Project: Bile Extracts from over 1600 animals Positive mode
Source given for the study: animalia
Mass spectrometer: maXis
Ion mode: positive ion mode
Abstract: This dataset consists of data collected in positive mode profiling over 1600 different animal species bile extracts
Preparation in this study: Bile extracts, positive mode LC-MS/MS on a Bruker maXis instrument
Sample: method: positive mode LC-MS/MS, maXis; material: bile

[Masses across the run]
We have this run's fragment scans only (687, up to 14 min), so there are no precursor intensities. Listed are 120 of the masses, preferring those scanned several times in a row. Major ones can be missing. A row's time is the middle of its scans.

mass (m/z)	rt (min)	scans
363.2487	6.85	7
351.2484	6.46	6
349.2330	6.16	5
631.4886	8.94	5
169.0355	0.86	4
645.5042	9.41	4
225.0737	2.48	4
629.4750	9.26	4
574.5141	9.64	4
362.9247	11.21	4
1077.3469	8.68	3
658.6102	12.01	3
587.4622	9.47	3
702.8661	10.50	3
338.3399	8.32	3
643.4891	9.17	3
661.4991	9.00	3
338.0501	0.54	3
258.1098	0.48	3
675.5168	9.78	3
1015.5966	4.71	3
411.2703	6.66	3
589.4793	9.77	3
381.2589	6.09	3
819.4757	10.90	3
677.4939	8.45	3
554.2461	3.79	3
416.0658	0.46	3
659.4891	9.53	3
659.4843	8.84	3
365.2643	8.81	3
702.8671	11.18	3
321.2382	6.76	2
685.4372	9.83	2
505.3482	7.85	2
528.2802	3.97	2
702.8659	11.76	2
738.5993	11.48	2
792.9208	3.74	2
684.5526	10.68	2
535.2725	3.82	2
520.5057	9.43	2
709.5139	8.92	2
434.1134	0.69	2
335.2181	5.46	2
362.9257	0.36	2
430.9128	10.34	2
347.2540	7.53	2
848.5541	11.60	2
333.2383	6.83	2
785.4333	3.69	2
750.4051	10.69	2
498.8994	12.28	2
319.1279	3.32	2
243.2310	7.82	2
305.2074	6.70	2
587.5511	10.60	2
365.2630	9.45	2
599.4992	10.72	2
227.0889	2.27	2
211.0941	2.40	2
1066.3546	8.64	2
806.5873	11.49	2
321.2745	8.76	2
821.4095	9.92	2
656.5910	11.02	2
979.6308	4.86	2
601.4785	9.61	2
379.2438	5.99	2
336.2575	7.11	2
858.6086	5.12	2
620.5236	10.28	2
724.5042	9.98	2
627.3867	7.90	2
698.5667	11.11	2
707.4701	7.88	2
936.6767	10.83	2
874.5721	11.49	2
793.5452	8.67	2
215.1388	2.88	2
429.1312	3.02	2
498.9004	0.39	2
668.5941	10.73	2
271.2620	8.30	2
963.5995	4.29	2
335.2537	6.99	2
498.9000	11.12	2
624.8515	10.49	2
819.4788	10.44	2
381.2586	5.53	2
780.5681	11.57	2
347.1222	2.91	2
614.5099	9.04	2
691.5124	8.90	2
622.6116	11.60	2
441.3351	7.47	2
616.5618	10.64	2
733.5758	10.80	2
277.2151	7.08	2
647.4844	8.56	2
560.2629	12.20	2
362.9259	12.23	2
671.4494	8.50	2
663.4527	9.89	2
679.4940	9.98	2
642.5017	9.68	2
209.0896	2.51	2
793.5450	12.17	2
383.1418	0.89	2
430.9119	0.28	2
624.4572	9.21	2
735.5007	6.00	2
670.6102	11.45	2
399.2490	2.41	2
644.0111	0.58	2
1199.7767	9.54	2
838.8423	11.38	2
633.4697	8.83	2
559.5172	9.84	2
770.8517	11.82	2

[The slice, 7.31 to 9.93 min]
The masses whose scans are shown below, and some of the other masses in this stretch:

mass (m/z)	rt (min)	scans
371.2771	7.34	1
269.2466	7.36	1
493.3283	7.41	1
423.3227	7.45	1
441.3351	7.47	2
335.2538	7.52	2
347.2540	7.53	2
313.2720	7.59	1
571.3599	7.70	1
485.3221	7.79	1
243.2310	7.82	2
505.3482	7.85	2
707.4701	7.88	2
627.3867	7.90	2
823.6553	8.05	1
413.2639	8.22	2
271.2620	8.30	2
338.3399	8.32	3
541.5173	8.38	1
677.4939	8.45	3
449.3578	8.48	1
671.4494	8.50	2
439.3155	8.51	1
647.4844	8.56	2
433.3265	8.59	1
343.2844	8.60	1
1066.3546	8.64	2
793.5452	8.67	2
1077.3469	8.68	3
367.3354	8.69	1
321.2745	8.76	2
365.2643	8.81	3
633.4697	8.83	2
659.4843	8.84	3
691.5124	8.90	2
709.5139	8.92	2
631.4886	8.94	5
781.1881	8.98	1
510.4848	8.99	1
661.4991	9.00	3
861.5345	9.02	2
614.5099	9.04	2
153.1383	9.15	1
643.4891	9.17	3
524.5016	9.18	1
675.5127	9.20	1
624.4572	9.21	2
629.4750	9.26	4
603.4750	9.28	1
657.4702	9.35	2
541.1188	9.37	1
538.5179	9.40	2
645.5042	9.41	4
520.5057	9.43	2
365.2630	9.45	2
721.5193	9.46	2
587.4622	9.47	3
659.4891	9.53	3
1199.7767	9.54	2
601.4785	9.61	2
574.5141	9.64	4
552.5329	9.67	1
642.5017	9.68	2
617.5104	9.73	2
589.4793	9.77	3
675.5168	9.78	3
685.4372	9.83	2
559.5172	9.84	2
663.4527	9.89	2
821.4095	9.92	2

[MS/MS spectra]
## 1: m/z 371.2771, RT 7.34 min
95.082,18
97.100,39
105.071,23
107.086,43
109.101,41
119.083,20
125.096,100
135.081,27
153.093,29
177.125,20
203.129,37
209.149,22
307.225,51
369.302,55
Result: Best ion formula, uncertain: C21H39O5+. Confidence 0.82.
Fragment ions: 97.100 C7H13+; 105.071 C8H9+; 107.086 C8H11+; 109.101 C8H13+; 125.096 C8H13O+; 135.081 C9H11O+; 177.125 C12H17O+; 203.129 C10H19O4+; 307.225 C19H31O3+

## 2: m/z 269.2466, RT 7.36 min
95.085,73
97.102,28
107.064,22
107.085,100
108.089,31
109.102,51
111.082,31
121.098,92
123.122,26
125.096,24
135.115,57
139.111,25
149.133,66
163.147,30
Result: Composition C17H33O2+; not identified further. Confidence 1.00.
Fragment ions: 95.085 C7H11+; 97.102 C7H13+; 107.085 C8H11+; 109.102 C8H13+; 125.096 C8H13O+; 135.115 C10H15+; 139.111 C9H15O+

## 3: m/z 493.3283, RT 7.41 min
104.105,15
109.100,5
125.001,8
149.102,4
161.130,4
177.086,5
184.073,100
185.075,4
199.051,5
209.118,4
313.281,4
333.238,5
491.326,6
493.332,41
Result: By mass alone: 104.105 C5H14NO+. Tentative formulas, best first: C24H49N2O6S+ 0.08.

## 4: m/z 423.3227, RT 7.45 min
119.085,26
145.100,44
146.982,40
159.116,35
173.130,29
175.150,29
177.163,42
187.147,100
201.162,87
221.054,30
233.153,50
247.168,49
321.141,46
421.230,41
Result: Composition C29H43O2+; not identified further. Confidence 0.96.
Fragment ions: 119.085 C9H11+; 145.100 C11H13+; 159.116 C12H15+; 173.130 C13H17+; 177.163 C13H21+; 187.147 C14H19+; 201.162 C15H21+; 233.153 C15H21O2+; 247.168 C16H23O2+

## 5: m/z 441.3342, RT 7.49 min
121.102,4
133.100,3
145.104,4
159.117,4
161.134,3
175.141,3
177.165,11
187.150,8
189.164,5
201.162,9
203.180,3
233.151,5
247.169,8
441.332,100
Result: Composition C29H45O3+; not identified further. Confidence 1.00.
Fragment ions: 121.102 C9H13+; 133.100 C10H13+; 159.117 C12H15+; 161.134 C12H17+; 177.165 C13H21+; 189.164 C14H21+; 201.162 C15H21+; 203.180 C15H23+; 233.151 C15H21O2+; 247.169 C16H23O2+; 441.332 C29H45O3+ (precursor)

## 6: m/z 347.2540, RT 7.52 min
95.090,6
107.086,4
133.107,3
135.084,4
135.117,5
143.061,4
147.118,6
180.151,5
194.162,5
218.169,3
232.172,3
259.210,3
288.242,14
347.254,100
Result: By mass alone: 135.117 C10H15+, 107.086 C8H11+.

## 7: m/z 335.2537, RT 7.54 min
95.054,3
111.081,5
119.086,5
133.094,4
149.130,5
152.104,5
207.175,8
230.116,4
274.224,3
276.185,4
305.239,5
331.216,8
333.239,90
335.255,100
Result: Best ion formula, uncertain: C21H35O3+. A better scan would help confirm this.

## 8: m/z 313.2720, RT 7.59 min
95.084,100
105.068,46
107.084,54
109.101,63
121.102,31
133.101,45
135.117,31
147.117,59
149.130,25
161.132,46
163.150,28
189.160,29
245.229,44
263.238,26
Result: Best ion formula, uncertain: C19H37O3+. Confidence 0.54.
Fragment ions: 95.084 C7H11+; 105.068 C8H9+; 107.084 C8H11+; 109.101 C8H13+; 121.102 C9H13+; 133.101 C10H13+; 135.117 C10H15+; 147.117 C11H15+; 161.132 C12H17+; 263.238 C18H31O+

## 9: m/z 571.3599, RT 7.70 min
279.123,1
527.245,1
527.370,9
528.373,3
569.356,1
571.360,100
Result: Best ion formula, uncertain: C32H52NaO7+. Confidence 0.64.
Fragment ions: 279.123 C15H19O5+; 527.370 C31H52NaO5+ (CO2 lost)

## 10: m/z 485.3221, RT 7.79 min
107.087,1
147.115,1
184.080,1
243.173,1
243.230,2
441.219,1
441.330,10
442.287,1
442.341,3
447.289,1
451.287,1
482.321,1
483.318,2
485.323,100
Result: Neutral losses: CO2 to 441.330. By mass alone: 107.087 C8H11+.

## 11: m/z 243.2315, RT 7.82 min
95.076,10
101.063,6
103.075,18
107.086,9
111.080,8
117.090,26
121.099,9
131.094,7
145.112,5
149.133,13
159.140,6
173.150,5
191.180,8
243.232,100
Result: Tentatively Methyl tetradecanoate, CCCCCCCCCCCCCC(=O)OC or a related isomer (C15H30O2, [M+H]+).

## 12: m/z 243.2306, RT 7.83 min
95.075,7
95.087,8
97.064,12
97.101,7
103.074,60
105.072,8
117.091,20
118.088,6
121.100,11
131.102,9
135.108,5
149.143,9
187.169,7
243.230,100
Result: Likely formula C15H30O2 ([M+H]+, ion C15H31O2+). Confidence 0.97.
Candidates for C15H30O2 [M+H]+, with the chance of each: Methyl tetradecanoate, CCCCCCCCCCCCCC(=O)OC 0.47; other 0.53
Fragment ions: 97.064 C6H9O+; 97.101 C7H13+; 103.074 C5H11O2+; 117.091 C6H13O2+; 121.100 C9H13+; 187.169 C11H23O2+ (C4H8 lost); 243.230 C15H31O2+ (precursor)

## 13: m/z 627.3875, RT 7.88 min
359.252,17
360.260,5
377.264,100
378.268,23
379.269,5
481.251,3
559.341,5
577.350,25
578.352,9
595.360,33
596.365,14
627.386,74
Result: Best ion formula, uncertain: C35H56NaO8+. A better scan would help confirm this. Confidence 0.65.
Fragment ions: 359.252 C21H36NaO3+; 595.360 C34H52NaO7+ (CH4O lost)

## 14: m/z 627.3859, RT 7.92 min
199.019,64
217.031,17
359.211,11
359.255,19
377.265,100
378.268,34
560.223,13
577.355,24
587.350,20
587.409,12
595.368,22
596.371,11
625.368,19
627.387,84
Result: Best ion formula, uncertain: C35H56NaO8+. A better scan would help confirm this. Confidence 0.62.
Fragment ions: 199.019 C6H8NaO6+; 627.387 C35H56NaO8+ (precursor)

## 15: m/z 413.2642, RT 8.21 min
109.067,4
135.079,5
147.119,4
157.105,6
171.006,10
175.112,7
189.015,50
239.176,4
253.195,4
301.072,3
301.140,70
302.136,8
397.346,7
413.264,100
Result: Tentatively Dioctyl Phthalate, CCCCCCCCOC(=O)c1ccccc1C(=O)OCCCCCCCC or a related isomer (C24H38O4, [M+Na]+). Confidence 0.58. Likely class: Benzene and substituted derivatives.
Fragment ions: 175.112 C12H15O+; 189.015 C8H6NaO4+; 253.195 C19H25+; 301.140 C16H22NaO4+; 413.264 C24H38NaO4+ (precursor)

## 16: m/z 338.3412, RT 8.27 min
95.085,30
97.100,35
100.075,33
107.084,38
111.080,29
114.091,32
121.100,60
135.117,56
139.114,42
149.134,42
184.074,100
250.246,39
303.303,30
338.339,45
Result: Neutral losses: H2O + NH3 to 303.303. Tentative formulas, best first: C22H44NO+ 0.68. Top candidate: [M+H]+ of C22H43NO. If C22H44NO+: assigned product ions: 303.303 C22H39+, 135.117 C10H15+, 121.100 C9H13+, 114.091 C6H12NO+, 111.080 C7H11O+, 107.084 C8H11+, 100.075 C5H10NO+, 97.100 C7H13+, 95.085 C7H11+.

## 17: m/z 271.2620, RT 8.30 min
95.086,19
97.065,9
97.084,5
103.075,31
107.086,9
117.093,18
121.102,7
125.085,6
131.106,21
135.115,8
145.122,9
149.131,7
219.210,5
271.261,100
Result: [M+H]+ of C17H34O2; probably Methyl hexadecanoate, CCCCCCCCCCCCCCCC(=O)OC or a near isomer. Confidence 0.86. Likely class: Fatty Acyls.
Candidates for C17H34O2 [M+H]+, with the chance of each: Methyl hexadecanoate, CCCCCCCCCCCCCCCC(=O)OC 0.38; other 0.62
Fragment ions: 95.086 C7H11+; 97.065 C6H9O+; 103.075 C5H11O2+; 107.086 C8H11+; 121.102 C9H13+; 131.106 C7H15O2+; 135.115 C10H15+; 145.122 C8H17O2+; 149.131 C11H17+; 219.210 C16H27+; 271.261 C17H35O2+ (precursor)

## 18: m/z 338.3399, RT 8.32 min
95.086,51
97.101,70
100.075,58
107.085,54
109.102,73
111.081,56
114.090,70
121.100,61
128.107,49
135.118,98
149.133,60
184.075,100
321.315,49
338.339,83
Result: Formula only (level 4): C22H43NO, [M+H]+.
Fragment ions: 95.086 C7H11+; 97.101 C7H13+; 100.075 C5H10NO+; 107.085 C8H11+; 109.102 C8H13+; 111.081 C7H11O+; 114.090 C6H12NO+; 121.100 C9H13+; 128.107 C7H14NO+; 135.118 C10H15+; 149.133 C11H17+; 321.315 C22H41O+ (NH3 lost); 338.339 C22H44NO+ (precursor)

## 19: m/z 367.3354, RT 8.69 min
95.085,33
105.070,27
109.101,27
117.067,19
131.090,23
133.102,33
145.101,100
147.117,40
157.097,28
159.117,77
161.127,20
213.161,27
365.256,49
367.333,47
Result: Composition C27H43+; not identified further. Confidence 0.99. Likely class: Steroids and steroid derivatives.
Candidates for C27H46O2 [M+H-2H2O]+, with the chance of each: 20S-Hydroxycholesterol, CC(C)CCCC(C)(O)C1CCC2C3CC=C4CC(O)CCC4(C)C3CCC21C 0.07; 7alpha-Hydroxycholesterol, CC(C)CCCC(C)C1CCC2C3C(O)C=C4CC(O)CCC4(C)C3CCC12C 0.03; other 0.90
Fragment ions: 95.085 C7H11+; 105.070 C8H9+; 109.101 C8H13+; 133.102 C10H13+; 145.101 C11H13+; 147.117 C11H15+; 159.117 C12H15+; 367.333 C27H43+ (precursor)

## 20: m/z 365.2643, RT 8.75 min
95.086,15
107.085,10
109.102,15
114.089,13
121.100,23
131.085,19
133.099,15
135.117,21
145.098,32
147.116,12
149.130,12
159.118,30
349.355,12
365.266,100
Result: By mass alone: 135.117 C10H15+, 109.102 C8H13+, 95.086 C7H11+.

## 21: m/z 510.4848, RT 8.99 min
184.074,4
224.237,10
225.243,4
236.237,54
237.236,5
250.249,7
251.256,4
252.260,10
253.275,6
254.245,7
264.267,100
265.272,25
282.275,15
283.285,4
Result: Lipid: Cer 32:1;O2 (C32H63NO3, [M+H]+).
Fragment ions: 224.237 C15H30N+; 236.237 C16H30N+; 254.245 C16H32NO+; 264.267 C18H34N+

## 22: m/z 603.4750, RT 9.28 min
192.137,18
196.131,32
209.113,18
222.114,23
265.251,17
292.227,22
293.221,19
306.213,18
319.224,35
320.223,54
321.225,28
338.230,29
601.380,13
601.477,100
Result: No annotation.

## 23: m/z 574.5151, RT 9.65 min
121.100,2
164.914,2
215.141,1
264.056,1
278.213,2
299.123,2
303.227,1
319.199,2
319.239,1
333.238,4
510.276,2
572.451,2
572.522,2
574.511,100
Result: Composition C35H69NNaO3+; not identified further. Another ion of the same compound would help confirm this.

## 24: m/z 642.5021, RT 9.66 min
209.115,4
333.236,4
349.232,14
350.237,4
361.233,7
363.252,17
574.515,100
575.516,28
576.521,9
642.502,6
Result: Reads as inorganic or metal-containing ion. A better scan would help confirm this. Confidence 0.74.

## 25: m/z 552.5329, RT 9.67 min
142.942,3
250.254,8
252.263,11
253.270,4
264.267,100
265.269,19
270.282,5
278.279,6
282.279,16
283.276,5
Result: [M+H]+ of Cer 18:1;O2/17:0, C35H69NO3 (rule-based lipid annotation). Double-bond positions are not determined.
Fragment ions: 250.254 C17H32N+; 264.267 C18H34N+; 282.279 C18H36NO+

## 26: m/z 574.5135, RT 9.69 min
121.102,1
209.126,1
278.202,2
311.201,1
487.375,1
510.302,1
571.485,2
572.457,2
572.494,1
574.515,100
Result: Appears at about the same time as scan 25, and the two masses fit one molecule, C35H69NO3, as [M+H]+ there and [M+Na]+ here. So this ion is probably C35H69NNaO3+.

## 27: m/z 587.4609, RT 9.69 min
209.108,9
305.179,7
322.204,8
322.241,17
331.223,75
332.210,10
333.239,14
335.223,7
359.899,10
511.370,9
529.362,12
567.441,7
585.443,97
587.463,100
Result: Best ion formula, uncertain: C35H64NaO5+. A better scan would help confirm this.

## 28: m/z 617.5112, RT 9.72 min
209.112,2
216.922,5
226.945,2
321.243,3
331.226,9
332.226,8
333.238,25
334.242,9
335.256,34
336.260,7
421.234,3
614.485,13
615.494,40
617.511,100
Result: Best ion formula, uncertain: C37H70NaO5+.

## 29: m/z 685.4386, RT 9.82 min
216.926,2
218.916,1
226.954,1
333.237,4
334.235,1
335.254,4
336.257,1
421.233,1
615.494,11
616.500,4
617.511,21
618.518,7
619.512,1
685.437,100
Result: Composition C42H63NaO4P+; not identified further. Another ion of the same compound would help confirm this.

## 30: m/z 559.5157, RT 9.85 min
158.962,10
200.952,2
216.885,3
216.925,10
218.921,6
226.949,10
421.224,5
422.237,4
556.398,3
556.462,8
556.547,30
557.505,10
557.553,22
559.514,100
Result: Reads as inorganic or metal-containing ion. A better scan would help confirm this. Confidence 0.78.

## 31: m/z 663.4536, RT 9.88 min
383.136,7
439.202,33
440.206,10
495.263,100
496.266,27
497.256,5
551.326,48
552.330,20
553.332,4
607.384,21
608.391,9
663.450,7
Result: Putatively Tris(2,4-di-tert-butylphenyl)phosphate (C42H63O4P, [M+H]+): CC(C)(C)c1ccc(OP(=O)(Oc2ccc(C(C)(C)C)cc2C(C)(C)C)Oc2ccc(C(C)(C)C)cc2C(C)(C)C)c(C(C)(C)C)c1. Compound class: Organic acids and derivatives > Organic phosphoric acids and derivatives.
Fragment ions: 383.136 C22H24O4P+; 439.202 C26H32O4P+; 495.263 C30H40O4P+; 551.326 C34H48O4P+; 663.450 C42H64O4P+ (precursor)

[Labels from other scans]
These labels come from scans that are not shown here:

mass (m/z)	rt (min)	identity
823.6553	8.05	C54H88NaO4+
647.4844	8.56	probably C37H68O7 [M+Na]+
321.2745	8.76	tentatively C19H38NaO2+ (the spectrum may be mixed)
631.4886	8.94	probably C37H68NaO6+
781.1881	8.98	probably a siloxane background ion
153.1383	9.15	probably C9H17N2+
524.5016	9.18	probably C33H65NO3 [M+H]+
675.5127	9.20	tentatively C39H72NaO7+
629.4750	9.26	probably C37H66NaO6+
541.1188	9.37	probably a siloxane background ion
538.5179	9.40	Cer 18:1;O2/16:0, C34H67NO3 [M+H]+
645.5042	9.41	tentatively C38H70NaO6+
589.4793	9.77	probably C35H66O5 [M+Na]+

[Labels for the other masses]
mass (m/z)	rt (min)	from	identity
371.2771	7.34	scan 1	tentatively C21H39O5+
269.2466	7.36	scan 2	C17H33O2+
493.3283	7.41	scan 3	unknown
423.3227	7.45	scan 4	C29H43O2+
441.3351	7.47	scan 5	C29H45O3+
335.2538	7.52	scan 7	tentatively C21H35O3+
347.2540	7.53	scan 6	unknown
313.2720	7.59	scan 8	tentatively C19H37O3+
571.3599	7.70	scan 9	tentatively C32H52NaO7+
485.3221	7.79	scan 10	unknown
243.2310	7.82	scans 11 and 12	tentatively Methyl tetradecanoate or an isomer, C15H30O2 [M+H]+
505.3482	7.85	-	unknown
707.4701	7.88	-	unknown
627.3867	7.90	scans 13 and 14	tentatively C35H56NaO8+
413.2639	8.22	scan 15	tentatively Dioctyl Phthalate or an isomer, C24H38O4 [M+Na]+, usually a lab contaminant
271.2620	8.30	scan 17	likely Methyl hexadecanoate or an isomer, C17H34O2 [M+H]+
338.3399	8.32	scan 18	probably C22H43NO [M+H]+
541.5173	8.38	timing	probably [2M+H]+ of the molecule that gives 271.2620 (likely Methyl hexadecanoate or an isomer)
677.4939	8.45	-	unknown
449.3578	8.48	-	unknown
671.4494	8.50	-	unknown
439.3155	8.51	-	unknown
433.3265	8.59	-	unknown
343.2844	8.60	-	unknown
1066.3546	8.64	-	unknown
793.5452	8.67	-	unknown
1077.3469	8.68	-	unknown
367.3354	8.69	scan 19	C27H43+
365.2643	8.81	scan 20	unknown
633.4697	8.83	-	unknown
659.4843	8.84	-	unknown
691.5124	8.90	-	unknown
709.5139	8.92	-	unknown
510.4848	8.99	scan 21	Cer 32:1;O2, C32H63NO3 [M+H]+
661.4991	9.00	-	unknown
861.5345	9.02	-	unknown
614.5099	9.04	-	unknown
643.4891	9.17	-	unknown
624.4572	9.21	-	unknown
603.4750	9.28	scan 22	unknown
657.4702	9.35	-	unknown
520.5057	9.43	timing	probably [M+H-H2O]+ of the molecule that gives 538.5179 (Cer 18:1;O2/16:0)
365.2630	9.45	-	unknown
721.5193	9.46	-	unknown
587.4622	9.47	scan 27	tentatively C35H64NaO5+
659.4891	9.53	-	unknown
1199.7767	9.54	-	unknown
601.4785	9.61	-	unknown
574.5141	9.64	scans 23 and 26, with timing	probably [M+Na]+ of the molecule that gives 552.5329 (Cer 18:1;O2/17:0)
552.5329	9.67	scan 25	Cer 18:1;O2/17:0, C35H69NO3 [M+H]+
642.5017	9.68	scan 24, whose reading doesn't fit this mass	unknown
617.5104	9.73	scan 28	tentatively C37H70NaO5+
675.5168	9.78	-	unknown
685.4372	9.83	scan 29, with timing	probably [M+Na]+ of the molecule that gives 663.4527 (putatively Tris(2,4-di-tert-butylphenyl)phosphate), usually a lab contaminant
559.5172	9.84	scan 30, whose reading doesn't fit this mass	unknown
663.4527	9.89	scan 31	putatively Tris(2,4-di-tert-butylphenyl)phosphate, C42H63O4P [M+H]+, usually a lab contaminant
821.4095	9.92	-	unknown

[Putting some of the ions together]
- At 8.30 min, 2 masses probably come from one molecule, likely Methyl hexadecanoate or an isomer (C17H34O2): 271.2620 [M+H]+ and 541.5173 [2M+H]+.
- At 9.40 min, 2 masses probably come from one molecule, Cer 18:1;O2/16:0 (C34H67NO3): 538.5179 [M+H]+ and 520.5057 [M+H-H2O]+.
- At 9.67 min, 2 masses probably come from one molecule, Cer 18:1;O2/17:0 (C35H69NO3): 552.5329 [M+H]+ and 574.5141 [M+Na]+.
- At 9.89 min, 2 masses probably come from one molecule, putatively Tris(2,4-di-tert-butylphenyl)phosphate (C42H63O4P), usually a lab contaminant: 663.4527 [M+H]+ and 685.4372 [M+Na]+.